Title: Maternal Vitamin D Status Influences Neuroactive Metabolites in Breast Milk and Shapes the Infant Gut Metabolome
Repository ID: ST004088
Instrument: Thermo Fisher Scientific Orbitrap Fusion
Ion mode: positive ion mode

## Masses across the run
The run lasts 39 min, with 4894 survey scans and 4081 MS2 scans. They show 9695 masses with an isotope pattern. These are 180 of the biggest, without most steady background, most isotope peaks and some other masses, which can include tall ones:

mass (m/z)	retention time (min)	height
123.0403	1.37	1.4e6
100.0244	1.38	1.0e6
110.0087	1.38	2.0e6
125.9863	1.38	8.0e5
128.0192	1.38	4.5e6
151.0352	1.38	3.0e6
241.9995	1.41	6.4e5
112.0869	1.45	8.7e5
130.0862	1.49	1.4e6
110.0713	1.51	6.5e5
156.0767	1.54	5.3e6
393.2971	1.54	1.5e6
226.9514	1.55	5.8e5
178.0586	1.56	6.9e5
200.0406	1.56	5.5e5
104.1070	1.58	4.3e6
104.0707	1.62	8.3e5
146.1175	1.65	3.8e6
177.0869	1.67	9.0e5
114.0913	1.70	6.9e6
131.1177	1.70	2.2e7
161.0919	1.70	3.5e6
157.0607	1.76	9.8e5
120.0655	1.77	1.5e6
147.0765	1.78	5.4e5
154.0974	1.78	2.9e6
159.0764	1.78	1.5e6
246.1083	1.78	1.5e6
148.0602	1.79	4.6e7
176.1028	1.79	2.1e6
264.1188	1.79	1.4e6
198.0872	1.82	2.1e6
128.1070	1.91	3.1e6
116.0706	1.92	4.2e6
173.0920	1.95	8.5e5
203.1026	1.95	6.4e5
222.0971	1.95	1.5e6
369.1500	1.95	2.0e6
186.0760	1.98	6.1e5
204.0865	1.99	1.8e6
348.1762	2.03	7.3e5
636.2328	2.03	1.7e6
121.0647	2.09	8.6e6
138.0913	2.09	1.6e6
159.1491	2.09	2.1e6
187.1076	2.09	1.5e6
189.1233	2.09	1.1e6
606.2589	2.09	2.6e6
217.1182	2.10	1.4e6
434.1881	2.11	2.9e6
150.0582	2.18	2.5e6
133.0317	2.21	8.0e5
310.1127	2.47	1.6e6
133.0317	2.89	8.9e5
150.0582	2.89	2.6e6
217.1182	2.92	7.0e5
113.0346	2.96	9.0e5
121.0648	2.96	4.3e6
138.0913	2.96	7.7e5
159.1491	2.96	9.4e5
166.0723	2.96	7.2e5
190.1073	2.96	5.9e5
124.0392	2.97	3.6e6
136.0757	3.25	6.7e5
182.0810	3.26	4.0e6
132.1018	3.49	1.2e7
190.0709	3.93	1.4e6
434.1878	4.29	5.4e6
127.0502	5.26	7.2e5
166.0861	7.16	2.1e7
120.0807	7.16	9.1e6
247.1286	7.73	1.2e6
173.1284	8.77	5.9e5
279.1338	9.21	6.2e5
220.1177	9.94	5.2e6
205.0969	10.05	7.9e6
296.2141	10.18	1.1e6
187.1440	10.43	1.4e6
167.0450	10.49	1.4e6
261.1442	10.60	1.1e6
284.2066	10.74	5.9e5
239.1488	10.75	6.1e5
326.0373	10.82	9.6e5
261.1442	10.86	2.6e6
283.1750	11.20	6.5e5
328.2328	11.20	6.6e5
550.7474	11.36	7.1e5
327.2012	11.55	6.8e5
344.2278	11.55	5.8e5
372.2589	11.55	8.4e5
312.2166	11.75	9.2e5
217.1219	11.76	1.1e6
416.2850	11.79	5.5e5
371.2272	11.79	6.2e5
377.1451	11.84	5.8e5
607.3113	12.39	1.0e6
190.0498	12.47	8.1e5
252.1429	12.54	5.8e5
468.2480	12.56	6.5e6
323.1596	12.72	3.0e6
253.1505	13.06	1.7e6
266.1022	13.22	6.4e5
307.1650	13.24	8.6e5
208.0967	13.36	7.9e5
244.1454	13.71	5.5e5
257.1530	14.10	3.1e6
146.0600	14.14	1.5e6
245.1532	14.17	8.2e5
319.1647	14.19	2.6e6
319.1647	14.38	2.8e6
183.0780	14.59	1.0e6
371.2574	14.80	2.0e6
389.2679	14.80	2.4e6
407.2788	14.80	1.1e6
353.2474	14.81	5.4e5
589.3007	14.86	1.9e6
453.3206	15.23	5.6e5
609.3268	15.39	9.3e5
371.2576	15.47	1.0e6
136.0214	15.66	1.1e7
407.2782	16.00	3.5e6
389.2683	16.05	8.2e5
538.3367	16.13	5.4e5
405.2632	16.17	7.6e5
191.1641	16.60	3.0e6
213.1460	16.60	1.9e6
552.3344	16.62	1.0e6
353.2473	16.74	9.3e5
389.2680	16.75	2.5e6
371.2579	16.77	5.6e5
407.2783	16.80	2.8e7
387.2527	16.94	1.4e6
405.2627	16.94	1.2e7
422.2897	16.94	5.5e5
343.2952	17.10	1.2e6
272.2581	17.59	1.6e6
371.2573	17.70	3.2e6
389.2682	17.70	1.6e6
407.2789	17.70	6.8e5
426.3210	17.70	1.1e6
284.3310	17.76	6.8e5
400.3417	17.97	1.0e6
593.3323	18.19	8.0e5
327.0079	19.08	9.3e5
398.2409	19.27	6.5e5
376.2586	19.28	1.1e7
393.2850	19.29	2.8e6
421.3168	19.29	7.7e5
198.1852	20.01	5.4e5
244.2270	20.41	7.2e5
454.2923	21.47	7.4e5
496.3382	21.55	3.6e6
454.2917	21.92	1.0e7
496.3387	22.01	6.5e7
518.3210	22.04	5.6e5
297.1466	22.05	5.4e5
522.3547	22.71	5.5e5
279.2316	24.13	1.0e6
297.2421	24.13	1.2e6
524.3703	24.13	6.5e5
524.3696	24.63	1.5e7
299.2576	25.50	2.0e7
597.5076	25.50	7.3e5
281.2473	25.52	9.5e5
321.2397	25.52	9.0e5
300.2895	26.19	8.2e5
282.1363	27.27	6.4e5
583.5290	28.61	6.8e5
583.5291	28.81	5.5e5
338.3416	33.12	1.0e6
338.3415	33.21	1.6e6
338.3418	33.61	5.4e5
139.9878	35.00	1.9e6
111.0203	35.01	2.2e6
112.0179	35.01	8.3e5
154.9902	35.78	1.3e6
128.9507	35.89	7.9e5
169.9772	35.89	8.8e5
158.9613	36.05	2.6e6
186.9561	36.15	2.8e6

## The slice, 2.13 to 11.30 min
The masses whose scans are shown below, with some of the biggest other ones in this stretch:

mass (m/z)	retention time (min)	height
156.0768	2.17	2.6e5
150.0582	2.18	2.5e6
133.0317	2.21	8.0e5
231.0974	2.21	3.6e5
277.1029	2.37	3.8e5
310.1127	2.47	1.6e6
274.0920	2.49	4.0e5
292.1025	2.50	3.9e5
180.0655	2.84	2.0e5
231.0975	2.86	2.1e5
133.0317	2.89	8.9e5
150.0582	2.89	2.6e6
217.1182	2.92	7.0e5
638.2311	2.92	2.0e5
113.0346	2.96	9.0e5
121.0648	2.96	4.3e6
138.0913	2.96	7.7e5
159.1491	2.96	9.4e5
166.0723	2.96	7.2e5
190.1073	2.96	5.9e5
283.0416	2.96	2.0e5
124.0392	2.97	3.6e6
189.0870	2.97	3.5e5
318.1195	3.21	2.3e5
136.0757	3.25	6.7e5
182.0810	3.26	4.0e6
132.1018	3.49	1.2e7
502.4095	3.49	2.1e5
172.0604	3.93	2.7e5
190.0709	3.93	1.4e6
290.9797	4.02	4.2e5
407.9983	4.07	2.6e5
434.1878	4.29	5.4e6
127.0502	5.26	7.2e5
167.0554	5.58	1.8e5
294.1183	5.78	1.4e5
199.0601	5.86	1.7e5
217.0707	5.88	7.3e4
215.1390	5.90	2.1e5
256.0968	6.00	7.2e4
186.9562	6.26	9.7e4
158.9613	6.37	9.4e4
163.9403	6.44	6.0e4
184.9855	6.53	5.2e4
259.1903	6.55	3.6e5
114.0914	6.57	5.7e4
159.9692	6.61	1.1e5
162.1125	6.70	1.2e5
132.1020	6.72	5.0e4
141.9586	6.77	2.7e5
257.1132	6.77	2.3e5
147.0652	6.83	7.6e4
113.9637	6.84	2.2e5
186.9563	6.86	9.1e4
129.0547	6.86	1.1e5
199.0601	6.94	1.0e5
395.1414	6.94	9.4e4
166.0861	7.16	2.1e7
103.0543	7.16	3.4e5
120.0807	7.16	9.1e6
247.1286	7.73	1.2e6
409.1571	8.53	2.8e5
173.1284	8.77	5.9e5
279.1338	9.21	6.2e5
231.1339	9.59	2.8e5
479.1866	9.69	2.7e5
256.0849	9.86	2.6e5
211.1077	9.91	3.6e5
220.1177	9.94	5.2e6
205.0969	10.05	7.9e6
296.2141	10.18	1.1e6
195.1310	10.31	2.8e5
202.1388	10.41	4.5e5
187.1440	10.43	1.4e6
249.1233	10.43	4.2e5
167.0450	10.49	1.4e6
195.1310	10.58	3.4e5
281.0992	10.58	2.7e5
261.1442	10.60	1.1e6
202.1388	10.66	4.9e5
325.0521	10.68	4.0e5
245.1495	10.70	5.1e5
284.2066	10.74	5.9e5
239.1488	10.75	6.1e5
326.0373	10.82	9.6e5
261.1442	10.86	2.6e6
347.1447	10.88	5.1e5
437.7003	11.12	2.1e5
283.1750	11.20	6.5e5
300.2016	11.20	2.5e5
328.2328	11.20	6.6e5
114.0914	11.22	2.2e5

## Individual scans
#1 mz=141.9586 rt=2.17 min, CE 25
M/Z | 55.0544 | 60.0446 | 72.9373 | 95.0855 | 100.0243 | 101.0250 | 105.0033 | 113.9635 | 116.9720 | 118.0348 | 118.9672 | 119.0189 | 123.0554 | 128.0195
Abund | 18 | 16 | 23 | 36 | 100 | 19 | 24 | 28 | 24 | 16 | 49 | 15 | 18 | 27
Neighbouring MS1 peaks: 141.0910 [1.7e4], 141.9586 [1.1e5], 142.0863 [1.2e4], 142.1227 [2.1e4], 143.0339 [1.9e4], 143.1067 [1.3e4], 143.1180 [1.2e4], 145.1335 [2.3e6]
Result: Reads as inorganic or metal-containing ion. This scan alone may not settle the call.

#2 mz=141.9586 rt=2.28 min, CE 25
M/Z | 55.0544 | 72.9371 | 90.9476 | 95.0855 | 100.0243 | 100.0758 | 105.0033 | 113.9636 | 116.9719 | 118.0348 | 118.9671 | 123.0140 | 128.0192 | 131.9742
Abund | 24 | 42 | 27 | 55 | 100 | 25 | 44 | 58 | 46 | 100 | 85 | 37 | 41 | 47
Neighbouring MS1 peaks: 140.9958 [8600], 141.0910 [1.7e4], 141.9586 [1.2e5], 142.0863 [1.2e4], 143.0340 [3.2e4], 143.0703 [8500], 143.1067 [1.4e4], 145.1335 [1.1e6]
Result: Reads as inorganic or metal-containing ion. This scan alone may not settle the call.

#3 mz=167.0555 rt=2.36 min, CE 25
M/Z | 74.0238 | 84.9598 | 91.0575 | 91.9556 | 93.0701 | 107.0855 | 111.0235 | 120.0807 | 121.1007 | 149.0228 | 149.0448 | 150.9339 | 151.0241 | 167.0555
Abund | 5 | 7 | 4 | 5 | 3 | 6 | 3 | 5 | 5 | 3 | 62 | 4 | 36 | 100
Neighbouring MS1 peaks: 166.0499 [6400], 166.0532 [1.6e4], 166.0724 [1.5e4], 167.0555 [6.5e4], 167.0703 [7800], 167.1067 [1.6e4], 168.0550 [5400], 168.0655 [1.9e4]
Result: Reads as siloxane background ion.

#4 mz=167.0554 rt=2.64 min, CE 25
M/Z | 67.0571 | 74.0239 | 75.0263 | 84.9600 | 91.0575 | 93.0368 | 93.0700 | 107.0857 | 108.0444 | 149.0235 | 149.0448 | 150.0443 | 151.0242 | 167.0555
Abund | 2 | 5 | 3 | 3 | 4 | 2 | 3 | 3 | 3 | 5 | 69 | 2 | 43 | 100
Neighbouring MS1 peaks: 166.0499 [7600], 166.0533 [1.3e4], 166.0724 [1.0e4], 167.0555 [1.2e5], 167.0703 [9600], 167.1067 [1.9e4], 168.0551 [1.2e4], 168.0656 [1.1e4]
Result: Reads as siloxane background ion.

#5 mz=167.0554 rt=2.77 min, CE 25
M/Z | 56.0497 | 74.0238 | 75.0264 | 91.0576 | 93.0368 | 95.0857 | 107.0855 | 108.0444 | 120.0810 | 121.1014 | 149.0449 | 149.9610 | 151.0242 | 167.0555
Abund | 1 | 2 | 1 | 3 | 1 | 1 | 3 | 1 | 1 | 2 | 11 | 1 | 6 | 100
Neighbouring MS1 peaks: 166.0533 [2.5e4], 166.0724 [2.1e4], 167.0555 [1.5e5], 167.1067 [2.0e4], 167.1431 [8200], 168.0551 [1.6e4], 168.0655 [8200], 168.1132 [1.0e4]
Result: Reads as siloxane background ion.

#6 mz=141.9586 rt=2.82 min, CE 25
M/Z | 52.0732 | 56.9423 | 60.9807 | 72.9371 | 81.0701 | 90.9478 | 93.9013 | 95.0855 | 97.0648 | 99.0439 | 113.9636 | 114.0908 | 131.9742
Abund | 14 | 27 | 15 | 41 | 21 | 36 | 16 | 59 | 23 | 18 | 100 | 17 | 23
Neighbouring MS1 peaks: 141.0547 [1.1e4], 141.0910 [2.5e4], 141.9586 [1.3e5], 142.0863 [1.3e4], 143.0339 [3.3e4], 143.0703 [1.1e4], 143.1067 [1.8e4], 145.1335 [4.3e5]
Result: Mass differences fit CO to 113.9636.

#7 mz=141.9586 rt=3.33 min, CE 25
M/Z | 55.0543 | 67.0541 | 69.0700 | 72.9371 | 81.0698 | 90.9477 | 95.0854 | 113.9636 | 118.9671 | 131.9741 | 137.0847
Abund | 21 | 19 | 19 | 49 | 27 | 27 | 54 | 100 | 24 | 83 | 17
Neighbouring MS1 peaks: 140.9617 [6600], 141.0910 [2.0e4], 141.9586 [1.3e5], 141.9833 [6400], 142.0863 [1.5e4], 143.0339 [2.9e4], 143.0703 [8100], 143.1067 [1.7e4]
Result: Reads as inorganic or metal-containing ion.

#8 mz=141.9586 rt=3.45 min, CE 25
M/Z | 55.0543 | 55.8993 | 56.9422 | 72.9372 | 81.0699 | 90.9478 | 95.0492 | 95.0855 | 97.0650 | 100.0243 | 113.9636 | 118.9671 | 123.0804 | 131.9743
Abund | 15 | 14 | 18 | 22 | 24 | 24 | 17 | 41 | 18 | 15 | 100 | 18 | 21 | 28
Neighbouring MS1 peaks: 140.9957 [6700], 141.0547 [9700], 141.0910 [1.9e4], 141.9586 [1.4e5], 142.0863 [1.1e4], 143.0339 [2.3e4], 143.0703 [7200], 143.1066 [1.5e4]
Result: Reads as inorganic or metal-containing ion.

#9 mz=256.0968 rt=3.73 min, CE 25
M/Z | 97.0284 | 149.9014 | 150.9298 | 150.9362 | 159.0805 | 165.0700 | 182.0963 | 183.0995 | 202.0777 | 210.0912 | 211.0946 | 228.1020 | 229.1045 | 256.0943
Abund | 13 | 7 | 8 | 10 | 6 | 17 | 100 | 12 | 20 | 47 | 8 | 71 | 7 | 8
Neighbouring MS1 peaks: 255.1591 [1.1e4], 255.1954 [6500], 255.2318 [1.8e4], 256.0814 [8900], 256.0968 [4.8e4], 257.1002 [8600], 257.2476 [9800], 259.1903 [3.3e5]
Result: C15H14NO3+; most likely C15H13NO3 as [M+H]+. No structure assigned.
Chance of each structure for C15H13NO3 [M+H]+: O=Cc1ccc2n1C(Cc1ccccc1)C(=O)OC2: 16%; none of these: 84%
Annotated peaks: 97.0284 C5H5O2+; 159.0805 C11H11O+; 165.0700 C13H9+; 182.0963 C13H12N+; 210.0912 C14H12NO+; 228.1020 C14H14NO2+; 256.0943 C15H14NO3+ precursor

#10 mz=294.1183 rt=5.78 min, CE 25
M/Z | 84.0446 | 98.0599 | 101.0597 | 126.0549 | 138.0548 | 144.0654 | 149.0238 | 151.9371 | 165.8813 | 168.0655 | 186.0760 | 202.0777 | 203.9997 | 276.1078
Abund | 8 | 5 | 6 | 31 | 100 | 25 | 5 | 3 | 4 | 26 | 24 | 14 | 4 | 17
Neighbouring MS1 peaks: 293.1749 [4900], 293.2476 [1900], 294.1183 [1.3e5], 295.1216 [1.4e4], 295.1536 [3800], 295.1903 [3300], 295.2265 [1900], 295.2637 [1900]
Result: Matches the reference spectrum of N-Acetylmuramic Acid. Formula C11H19NO8, ion [M+H]+, structure CC(=O)NC1C(O)OC(CO)C(O)C1OC(C)C(=O)O. A positional isomer or stereoisomer could give the same spectrum. Belongs to Organic oxygen compounds > Organooxygen compounds.
Annotated peaks: 84.0446 C4H6NO+; 98.0599 C5H8NO+; 126.0549 C6H8NO2+; 138.0548 C7H8NO2+; 144.0654 C6H10NO3+; 168.0655 C8H10NO3+; 186.0760 C8H12NO4+; 276.1078 C11H18NO7+

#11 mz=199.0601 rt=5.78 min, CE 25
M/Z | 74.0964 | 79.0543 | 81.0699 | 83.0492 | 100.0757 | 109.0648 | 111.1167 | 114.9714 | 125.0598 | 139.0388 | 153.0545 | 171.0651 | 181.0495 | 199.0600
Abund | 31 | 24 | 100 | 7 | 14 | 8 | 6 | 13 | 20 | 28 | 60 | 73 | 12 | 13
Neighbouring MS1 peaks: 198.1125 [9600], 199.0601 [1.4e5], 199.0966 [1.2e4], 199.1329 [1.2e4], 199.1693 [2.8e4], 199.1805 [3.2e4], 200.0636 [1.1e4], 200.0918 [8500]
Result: C9H11O5+; most likely C9H10O5 as [M+H]+. No structure assigned.
Annotated peaks: 79.0543 C6H7+; 81.0699 C6H9+; 83.0492 C5H7O+; 109.0648 C7H9O+; 125.0598 C7H9O2+; 139.0388 C7H7O3+; 153.0545 C8H9O3+; 171.0651 C8H11O4+; 181.0495 C9H9O4+; 199.0600 C9H11O5+ precursor

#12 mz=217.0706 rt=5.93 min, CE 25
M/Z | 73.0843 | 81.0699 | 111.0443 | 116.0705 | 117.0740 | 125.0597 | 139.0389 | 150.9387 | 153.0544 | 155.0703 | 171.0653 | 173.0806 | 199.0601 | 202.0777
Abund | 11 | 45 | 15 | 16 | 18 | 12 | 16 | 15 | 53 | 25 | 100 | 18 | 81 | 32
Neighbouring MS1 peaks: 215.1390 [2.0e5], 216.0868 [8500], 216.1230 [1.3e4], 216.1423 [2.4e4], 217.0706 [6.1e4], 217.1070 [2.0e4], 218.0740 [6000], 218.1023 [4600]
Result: Composition C9H13O6+; not identified further.
Annotated peaks: 81.0699 C6H9+; 111.0443 C6H7O2+; 125.0597 C7H9O2+; 139.0389 C7H7O3+; 153.0544 C8H9O3+; 155.0703 C8H11O3+; 171.0653 C8H11O4+; 173.0806 C8H13O4+; 199.0601 C9H11O5+

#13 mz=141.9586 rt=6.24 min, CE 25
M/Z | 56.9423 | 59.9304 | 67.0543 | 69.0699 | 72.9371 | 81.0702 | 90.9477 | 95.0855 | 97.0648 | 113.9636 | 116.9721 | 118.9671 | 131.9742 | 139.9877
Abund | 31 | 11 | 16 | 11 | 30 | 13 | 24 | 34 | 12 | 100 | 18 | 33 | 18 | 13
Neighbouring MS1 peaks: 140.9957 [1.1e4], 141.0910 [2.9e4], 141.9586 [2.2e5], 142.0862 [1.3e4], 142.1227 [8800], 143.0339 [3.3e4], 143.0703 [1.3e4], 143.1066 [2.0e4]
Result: Reads as inorganic or metal-containing ion.

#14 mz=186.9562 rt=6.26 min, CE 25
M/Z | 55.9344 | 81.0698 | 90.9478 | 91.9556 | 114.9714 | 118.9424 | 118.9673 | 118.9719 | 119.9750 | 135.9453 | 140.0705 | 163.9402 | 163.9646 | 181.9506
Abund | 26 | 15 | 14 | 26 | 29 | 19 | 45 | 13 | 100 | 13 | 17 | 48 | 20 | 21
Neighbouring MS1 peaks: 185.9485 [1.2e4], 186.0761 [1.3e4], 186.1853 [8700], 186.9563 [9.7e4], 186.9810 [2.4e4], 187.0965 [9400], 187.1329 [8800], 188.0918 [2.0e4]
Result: Reads as inorganic or metal-containing ion.

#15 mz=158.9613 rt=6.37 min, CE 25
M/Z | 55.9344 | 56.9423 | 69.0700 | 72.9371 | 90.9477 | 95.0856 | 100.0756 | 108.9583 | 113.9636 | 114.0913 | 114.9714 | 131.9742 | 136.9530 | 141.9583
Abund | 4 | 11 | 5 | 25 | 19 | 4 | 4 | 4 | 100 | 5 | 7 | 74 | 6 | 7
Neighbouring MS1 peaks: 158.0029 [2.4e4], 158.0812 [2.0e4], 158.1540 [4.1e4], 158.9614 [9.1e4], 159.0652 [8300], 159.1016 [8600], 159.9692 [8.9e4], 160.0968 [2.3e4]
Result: Reads as salt cluster ion.

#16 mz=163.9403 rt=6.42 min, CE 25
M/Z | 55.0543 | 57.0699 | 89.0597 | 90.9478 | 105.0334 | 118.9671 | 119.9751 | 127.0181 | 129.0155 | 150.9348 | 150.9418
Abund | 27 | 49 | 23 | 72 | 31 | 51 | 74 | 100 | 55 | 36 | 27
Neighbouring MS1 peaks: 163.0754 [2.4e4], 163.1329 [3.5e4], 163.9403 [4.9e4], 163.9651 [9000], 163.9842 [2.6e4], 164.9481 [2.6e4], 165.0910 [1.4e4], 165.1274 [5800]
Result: No annotation.

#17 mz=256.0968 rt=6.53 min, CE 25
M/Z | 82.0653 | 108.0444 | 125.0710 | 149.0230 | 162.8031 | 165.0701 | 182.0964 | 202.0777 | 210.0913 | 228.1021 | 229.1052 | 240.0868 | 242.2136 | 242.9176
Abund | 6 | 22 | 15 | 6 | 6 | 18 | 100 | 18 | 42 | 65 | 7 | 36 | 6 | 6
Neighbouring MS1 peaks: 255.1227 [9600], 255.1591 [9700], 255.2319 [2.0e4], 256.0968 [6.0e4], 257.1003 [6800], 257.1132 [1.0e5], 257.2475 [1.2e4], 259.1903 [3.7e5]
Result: C15H14NO3+; most likely C15H13NO3 as [M+H]+. No structure assigned.
Chance of each structure for C15H13NO3 [M+H]+: O=Cc1ccc2n1C(Cc1ccccc1)C(=O)OC2: 18%; none of these: 82%
Annotated peaks: 82.0653 C5H8N+; 108.0444 C6H6NO+; 149.0230 C8H5O3+; 165.0701 C13H9+; 182.0964 C13H12N+; 210.0913 C14H12NO+; 228.1021 C14H14NO2+

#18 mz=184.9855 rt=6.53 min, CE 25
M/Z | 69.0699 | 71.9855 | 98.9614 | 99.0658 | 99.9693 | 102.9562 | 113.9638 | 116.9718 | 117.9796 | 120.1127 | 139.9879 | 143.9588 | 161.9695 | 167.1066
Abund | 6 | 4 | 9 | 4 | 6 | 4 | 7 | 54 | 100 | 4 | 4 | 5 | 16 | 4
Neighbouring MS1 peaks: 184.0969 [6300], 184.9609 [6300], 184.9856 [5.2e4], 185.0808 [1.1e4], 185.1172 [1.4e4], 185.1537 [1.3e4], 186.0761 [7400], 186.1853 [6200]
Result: Reads as inorganic or metal-containing ion. The spectrum may be mixed.

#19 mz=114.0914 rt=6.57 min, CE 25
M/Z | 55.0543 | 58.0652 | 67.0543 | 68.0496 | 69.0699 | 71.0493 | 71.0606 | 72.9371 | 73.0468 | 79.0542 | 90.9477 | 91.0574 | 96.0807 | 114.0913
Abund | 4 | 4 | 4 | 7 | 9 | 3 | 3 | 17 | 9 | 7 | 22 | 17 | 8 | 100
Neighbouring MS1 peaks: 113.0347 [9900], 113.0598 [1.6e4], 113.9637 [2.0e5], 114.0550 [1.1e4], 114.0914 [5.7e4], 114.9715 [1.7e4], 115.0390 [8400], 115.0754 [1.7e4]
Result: C6H12NO+; most likely C6H11NO as [M+H]+. No structure assigned. The spectrum may be mixed.

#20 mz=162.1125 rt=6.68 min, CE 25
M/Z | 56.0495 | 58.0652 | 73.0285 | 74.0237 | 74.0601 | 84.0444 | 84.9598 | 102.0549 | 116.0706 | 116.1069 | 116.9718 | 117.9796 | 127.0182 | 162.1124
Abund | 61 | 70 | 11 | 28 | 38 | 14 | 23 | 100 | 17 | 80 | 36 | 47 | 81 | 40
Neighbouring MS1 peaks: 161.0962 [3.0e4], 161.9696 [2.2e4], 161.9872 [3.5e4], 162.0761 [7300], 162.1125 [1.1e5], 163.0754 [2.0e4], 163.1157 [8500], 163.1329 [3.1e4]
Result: Composition C7H16NO3+; not identified further. Likely class: Carboxylic acids and derivatives.
Annotated peaks: 56.0495 C3H6N+; 58.0652 C3H8N+; 73.0285 C3H5O2+; 74.0237 C2H4NO2+; 74.0601 C3H8NO+; 84.0444 C4H6NO+; 102.0549 C4H8NO2+; 116.0706 C5H10NO2+; 116.1069 C6H14NO+; 162.1124 C7H16NO3+ precursor

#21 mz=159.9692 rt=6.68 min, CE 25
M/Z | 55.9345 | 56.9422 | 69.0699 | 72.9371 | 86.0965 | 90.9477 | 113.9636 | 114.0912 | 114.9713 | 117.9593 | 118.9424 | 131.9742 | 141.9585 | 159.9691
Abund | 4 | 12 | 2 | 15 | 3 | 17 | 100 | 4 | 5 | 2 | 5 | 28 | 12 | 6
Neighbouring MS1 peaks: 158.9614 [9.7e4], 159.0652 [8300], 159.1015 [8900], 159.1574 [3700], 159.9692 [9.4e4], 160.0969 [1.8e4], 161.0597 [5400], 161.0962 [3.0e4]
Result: Reads as inorganic or metal-containing ion.

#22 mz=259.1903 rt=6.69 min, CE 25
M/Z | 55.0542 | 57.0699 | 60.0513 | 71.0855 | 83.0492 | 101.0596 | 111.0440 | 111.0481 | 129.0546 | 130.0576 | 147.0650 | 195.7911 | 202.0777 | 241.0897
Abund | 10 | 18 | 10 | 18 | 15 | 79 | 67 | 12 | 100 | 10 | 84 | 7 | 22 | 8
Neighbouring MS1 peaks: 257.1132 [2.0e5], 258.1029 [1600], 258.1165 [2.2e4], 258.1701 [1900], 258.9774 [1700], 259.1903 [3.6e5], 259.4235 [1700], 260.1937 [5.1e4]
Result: Likely Mono(2-ethylhexyl) adipate, CCCCC(CC)COC(=O)CCCCC(=O)O or a close isomer (C14H26O4, [M+H]+). Likely class: Fatty Acyls.
Chance of each structure for C14H26O4 [M+H]+: Mono(2-ethylhexyl) adipate, CCCCC(CC)COC(=O)CCCCC(=O)O: 20%; Diisobutyl adipate, CC(C)COC(=O)CCCCC(=O)OCC(C)C: 4%; none of these: 76%
Annotated peaks: 55.0542 C4H7+; 57.0699 C4H9+; 71.0855 C5H11+; 83.0492 C5H7O+; 101.0596 C5H9O2+; 111.0440 C6H7O2+; 129.0546 C6H9O3+; 147.0650 C6H11O4+

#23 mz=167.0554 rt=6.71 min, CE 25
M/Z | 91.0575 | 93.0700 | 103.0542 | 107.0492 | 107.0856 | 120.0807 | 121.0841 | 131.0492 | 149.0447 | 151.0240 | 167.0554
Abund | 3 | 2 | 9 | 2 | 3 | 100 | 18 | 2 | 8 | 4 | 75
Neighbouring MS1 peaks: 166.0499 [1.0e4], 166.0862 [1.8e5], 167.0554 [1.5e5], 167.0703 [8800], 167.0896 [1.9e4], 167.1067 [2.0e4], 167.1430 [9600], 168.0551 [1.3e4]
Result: Reads as siloxane background ion. This scan alone may not settle the call.

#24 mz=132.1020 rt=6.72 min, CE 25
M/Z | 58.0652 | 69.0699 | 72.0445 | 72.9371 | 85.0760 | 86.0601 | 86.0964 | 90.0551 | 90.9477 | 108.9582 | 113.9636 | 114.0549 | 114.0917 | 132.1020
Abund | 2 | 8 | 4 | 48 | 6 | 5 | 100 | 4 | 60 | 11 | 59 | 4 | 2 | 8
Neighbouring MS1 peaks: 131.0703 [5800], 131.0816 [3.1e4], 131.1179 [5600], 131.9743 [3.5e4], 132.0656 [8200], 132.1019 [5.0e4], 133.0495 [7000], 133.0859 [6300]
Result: C6H14NO2+; most likely C6H13NO2 as [M+H]+. No structure assigned. Much of the strong signal is not assigned to this ion.

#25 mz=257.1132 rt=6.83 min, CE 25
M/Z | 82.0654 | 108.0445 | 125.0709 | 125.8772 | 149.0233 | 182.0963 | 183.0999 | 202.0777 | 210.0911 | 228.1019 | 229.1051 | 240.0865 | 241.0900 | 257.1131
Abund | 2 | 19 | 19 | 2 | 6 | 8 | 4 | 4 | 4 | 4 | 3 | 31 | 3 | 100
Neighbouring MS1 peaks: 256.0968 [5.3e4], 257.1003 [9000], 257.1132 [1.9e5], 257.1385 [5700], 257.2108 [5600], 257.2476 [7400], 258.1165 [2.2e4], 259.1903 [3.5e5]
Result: [M+H]+ of C11H16N2O5; best candidate, uncertain: 1-(beta-Ribofuranosyl)-1,4-dihydronicotinamide, NC(=O)C1=CN(C2OC(CO)C(O)C2O)C=CC1.
Chance of each structure for C11H16N2O5 [M+H]+: 1-(beta-Ribofuranosyl)-1,4-dihydronicotinamide, NC(=O)C1=CN(C2OC(CO)C(O)C2O)C=CC1: 54%; NC(=O)C1=CN(C2(O)COC(CO)C2O)C=CC1: 4%; none of these: 42%
Annotated peaks: 82.0654 C5H8N+; 108.0445 C6H6NO+; 125.0709 C6H9N2O+; 149.0233 C8H5O3+; 240.0865 C11H14NO5+; 257.1131 C11H17N2O5+ precursor

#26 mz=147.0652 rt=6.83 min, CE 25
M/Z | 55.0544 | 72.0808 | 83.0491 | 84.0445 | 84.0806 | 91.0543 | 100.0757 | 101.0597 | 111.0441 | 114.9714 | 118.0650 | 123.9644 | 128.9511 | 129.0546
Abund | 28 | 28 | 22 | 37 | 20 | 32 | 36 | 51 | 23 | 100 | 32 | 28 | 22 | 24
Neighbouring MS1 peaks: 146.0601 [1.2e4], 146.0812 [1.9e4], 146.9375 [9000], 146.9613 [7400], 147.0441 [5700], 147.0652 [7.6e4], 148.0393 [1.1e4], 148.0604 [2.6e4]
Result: Mass differences fit H2O to 129.0546, 2 H2O to 111.0441, CH2O2 to 101.0597, CH2O2 + H2O to 83.0491. By mass alone: 129.0546 C6H9O3+, 101.0597 C5H9O2+, 84.0806 C5H10N+, 84.0445 C4H6NO+, 83.0491 C5H7O+, 55.0544 C4H7+. Commonly read as 84.0806 (lysine or pipecolate immonium), 84.0445 (glutamate or glutamine fragment), though other structures fit.

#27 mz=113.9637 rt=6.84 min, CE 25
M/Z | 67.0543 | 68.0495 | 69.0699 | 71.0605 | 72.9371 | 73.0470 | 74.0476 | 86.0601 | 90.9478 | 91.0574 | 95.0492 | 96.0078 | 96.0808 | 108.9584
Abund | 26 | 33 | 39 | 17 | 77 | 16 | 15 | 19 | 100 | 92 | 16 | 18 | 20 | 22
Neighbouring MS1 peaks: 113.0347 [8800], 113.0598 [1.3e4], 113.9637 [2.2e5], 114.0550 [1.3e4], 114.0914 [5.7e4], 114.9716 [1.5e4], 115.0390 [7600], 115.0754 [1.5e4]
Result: Not annotated.

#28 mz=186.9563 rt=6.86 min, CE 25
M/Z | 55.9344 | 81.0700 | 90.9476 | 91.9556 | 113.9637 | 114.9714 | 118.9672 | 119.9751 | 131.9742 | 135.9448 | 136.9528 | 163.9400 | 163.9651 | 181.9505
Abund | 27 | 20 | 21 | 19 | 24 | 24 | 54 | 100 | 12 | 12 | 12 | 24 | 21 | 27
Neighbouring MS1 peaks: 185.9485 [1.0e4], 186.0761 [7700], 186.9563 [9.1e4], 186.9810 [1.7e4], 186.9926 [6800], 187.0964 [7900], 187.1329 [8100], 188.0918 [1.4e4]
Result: Reads as inorganic or metal-containing ion.

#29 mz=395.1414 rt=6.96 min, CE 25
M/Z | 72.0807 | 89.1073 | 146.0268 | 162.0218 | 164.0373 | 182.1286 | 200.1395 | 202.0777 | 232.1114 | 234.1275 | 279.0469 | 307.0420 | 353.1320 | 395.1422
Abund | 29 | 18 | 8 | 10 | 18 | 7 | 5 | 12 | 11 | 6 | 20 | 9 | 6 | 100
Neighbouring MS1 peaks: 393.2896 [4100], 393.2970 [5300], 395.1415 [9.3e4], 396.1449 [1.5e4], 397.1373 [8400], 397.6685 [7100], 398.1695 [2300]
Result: C14H27N4O5S2+; most likely C14H26N4O5S2 as [M+H]+. No structure assigned. Likely class: Carboxylic acids and derivatives.
Chance of each structure for C14H26N4O5S2 [M+H]+: CC(=O)NC(CSSCC(NC(C)=O)C(=O)NCCCCN)C(=O)O (in silico): 8%; CC(SSC(C)C(=O)NCC(=O)NCCCCN)C(=O)NCC(=O)O (in silico): 7%; none of these: 85%
Annotated peaks: 72.0807 C4H10N+; 89.1073 C4H13N2+; 146.0268 C5H8NO2S+; 162.0218 C5H8NO3S+; 164.0373 C5H10NO3S+; 182.1286 C9H16N3O+; 200.1395 C9H18N3O2+; 232.1114 C9H18N3O2S+; 234.1275 C9H20N3O2S+; 279.0469 C9H15N2O4S2+; 307.0420 C10H15N2O5S2+; 353.1320 C12H25N4O4S2+; 395.1422 C14H27N4O5S2+ precursor

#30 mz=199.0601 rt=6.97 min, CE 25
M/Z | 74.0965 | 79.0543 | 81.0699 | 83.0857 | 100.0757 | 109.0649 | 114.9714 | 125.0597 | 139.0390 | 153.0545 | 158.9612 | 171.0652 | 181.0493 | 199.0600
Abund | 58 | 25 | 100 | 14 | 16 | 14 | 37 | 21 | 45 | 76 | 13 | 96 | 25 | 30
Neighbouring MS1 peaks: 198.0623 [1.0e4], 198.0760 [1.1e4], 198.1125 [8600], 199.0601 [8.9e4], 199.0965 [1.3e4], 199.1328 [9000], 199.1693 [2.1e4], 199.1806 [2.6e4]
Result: C9H11O5+; most likely C9H10O5 as [M+H]+. No structure assigned.
Annotated peaks: 79.0543 C6H7+; 81.0699 C6H9+; 83.0857 C6H11+; 109.0649 C7H9O+; 125.0597 C7H9O2+; 139.0390 C7H7O3+; 153.0545 C8H9O3+; 171.0652 C8H11O4+; 181.0493 C9H9O4+; 199.0600 C9H11O5+ precursor

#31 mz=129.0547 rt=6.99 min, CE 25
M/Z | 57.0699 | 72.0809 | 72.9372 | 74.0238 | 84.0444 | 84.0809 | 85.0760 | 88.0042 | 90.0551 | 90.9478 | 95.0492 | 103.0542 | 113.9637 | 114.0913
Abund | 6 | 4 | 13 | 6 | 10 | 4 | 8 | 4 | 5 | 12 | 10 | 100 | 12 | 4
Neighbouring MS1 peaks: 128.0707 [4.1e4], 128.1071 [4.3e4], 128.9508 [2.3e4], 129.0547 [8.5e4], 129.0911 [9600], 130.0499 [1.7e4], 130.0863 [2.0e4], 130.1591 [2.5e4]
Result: Composition C6H9O3+; not identified further. This scan alone may not settle the call. Much of the strong signal is not assigned to this ion.

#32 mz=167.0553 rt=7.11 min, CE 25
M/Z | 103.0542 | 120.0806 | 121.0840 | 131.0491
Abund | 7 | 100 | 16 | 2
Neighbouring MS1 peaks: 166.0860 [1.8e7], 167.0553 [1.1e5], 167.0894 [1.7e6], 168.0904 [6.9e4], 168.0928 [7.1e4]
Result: Reads as siloxane background ion. This scan alone may not settle the call. The spectrum may be mixed.

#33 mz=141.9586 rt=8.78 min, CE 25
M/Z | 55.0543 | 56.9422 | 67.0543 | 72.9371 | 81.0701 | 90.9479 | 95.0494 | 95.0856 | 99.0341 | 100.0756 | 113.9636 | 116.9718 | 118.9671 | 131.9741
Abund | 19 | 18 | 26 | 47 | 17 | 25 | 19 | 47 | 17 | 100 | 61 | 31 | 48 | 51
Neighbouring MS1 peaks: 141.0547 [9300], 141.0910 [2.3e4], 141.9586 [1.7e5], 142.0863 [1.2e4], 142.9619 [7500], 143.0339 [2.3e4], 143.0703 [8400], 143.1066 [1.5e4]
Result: Reads as inorganic or metal-containing ion.

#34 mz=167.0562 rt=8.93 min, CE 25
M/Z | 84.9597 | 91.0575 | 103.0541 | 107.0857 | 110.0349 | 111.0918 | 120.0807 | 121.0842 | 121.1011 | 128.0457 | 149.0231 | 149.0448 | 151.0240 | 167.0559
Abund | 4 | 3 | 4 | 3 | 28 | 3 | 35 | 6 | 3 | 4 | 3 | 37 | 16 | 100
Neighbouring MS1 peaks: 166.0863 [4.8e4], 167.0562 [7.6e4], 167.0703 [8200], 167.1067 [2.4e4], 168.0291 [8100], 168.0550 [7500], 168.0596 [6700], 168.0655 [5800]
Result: C6H7N4O2+; most likely C6H6N4O2 as [M+H]+. No structure assigned.
Chance of each structure for C6H6N4O2 [M+H]+: 1-Methylxanthine, Cn1c(=O)[nH]c2nc[nH]c2c1=O: 27%; 3-imino-5-methylpyrrolo[3,4-c]pyrazole-4,6-diol, Cn1c(O)c2c(c1O)C(=N)N=N2: 3%; none of these: 70%
Annotated peaks: 110.0349 C4H4N3O+; 128.0457 C4H6N3O2+; 149.0448 C6H5N4O+; 151.0240 C5H3N4O2+; 167.0559 C6H7N4O2+ precursor

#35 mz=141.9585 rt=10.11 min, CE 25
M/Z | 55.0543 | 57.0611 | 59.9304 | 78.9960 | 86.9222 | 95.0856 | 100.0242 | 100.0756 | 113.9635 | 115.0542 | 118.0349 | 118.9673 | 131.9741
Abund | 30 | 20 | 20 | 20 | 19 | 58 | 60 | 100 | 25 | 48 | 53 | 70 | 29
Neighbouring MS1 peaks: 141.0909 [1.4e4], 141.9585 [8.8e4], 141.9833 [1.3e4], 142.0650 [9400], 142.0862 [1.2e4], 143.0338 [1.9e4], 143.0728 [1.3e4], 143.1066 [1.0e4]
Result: Reads as inorganic or metal-containing ion. This scan alone may not settle the call.

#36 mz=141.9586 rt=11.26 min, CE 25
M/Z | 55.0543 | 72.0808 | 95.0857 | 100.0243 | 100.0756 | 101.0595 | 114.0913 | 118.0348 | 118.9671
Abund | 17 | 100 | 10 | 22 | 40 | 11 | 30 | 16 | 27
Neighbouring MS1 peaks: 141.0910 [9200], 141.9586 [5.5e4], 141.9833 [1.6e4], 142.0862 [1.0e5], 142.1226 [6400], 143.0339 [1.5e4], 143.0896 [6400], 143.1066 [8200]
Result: Reads as inorganic or metal-containing ion. This scan alone may not settle the call. The spectrum may be mixed.

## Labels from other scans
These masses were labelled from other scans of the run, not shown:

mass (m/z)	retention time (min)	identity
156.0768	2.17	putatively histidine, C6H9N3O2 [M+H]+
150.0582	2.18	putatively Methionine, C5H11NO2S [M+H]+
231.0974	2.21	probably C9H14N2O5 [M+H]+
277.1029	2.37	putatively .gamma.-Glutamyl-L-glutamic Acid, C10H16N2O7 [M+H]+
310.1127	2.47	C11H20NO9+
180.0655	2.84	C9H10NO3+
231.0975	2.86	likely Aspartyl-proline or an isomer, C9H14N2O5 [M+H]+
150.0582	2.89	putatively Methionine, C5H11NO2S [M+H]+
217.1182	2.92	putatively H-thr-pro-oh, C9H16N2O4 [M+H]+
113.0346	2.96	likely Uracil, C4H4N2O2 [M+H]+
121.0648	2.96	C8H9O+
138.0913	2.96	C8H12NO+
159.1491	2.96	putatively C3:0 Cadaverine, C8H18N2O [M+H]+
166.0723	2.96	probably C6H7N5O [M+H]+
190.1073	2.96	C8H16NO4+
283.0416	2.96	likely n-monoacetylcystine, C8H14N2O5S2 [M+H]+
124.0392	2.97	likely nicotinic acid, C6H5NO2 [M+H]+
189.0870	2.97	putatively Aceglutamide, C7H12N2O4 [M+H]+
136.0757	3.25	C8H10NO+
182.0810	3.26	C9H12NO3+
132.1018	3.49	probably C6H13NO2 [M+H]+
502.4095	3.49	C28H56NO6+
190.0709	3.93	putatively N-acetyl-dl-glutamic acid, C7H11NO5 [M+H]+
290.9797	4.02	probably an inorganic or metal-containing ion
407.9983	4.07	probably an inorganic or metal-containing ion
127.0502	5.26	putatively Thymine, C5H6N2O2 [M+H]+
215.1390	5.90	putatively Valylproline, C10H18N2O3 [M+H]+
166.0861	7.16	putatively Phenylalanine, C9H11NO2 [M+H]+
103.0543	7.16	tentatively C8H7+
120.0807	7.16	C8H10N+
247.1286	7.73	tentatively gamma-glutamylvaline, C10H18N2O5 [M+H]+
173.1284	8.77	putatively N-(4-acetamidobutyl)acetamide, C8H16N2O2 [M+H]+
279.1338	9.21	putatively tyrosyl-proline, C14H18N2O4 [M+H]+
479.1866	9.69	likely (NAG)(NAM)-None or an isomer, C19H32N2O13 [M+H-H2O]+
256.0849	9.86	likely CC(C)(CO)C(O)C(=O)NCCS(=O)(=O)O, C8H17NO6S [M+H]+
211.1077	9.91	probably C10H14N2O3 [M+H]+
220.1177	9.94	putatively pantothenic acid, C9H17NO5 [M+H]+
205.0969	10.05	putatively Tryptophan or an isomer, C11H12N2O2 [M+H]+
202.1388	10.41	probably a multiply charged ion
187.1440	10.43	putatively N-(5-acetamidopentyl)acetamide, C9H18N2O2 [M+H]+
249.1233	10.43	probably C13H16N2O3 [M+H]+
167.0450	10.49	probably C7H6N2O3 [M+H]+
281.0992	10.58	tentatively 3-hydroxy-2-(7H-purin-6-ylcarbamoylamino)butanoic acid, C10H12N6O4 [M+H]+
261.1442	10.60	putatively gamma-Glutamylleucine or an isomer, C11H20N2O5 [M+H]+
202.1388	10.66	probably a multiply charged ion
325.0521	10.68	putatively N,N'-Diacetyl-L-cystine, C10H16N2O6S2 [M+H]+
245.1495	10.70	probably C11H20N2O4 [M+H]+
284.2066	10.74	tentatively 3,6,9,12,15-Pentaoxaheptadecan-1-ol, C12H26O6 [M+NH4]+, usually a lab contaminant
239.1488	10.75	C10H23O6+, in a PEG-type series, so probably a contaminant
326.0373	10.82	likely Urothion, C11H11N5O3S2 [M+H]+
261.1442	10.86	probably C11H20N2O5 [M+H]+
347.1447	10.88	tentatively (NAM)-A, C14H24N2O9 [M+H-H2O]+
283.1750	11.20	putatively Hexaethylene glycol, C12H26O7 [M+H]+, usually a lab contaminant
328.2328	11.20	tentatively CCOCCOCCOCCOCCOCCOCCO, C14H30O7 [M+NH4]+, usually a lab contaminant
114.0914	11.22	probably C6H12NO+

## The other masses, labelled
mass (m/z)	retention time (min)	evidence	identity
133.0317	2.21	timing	probably [M+H-NH3]+ of the molecule that gives 150.0582 (putatively Methionine)
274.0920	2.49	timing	probably [M+H-2H2O]+ of the molecule that gives 310.1127 (C11H19NO9)
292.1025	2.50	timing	probably [M+H-H2O]+ of the molecule that gives 310.1127 (C11H19NO9)
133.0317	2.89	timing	probably [M+H-NH3]+ of the molecule that gives 150.0582 (putatively Methionine)
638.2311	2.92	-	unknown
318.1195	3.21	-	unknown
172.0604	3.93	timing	probably [M+H-H2O]+ of the molecule that gives 190.0709 (putatively N-acetyl-dl-glutamic acid)
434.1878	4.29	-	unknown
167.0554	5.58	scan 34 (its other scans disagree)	probably C6H6N4O2 [M+H]+
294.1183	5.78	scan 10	putatively N-Acetylmuramic Acid, C11H19NO8 [M+H]+
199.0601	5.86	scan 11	probably C9H10O5 [M+H]+
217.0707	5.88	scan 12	C9H13O6+
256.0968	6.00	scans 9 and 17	probably C15H13NO3 [M+H]+
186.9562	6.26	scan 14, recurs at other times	probably an inorganic or metal-containing ion (perhaps background, or a peak's tail)
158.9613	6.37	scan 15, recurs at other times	probably a salt cluster ion (perhaps background, or a peak's tail)
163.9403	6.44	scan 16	unknown
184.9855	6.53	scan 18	probably an inorganic or metal-containing ion
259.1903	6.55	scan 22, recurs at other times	likely Mono(2-ethylhexyl) adipate or an isomer, C14H26O4 [M+H]+, usually a lab contaminant (perhaps background, or a peak's tail)
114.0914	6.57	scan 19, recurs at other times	probably C6H11NO [M+H]+ (the spectrum may be mixed) (perhaps background, or a peak's tail)
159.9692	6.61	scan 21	probably an inorganic or metal-containing ion
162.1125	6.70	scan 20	C7H16NO3+
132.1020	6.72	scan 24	probably C6H13NO2 [M+H]+ (the spectrum may be mixed)
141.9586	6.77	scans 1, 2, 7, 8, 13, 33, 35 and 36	probably an inorganic or metal-containing ion
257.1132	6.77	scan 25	tentatively 1-(beta-Ribofuranosyl)-1,4-dihydronicotinamide, C11H16N2O5 [M+H]+
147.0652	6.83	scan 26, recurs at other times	unknown (perhaps background, or a peak's tail)
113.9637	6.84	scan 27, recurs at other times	unknown (perhaps background, or a peak's tail)
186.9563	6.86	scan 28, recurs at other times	probably an inorganic or metal-containing ion (perhaps background, or a peak's tail)
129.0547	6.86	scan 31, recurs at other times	probably C6H9O3+ (the spectrum may be mixed) (perhaps background, or a peak's tail)
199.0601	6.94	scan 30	probably C9H10O5 [M+H]+
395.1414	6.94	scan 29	probably C14H26N4O5S2 [M+H]+
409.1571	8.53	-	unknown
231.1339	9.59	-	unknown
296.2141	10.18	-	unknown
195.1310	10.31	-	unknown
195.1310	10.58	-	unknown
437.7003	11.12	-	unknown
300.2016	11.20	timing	probably [M+NH4]+ of the molecule that gives 283.1750 (putatively Hexaethylene glycol), usually a lab contaminant

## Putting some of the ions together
- At 2.18 min, 2 masses probably come from one molecule, putatively Methionine (C5H11NO2S): 150.0582 [M+H]+ and 133.0317 [M+H-NH3]+.
- At 2.47 min, 3 masses probably come from one molecule, C11H19NO9: 310.1127 [M+H]+, 292.1025 [M+H-H2O]+ and 274.0920 [M+H-2H2O]+.
- At 2.89 min, 2 masses probably come from one molecule, putatively Methionine (C5H11NO2S): 150.0582 [M+H]+ and 133.0317 [M+H-NH3]+.
- At 3.93 min, 2 masses probably come from one molecule, putatively N-acetyl-dl-glutamic acid (C7H11NO5): 190.0709 [M+H]+ and 172.0604 [M+H-H2O]+.
- At 11.20 min, 2 masses probably come from one molecule, putatively Hexaethylene glycol (C12H26O7), usually a lab contaminant: 283.1750 [M+H]+ and 300.2016 [M+NH4]+.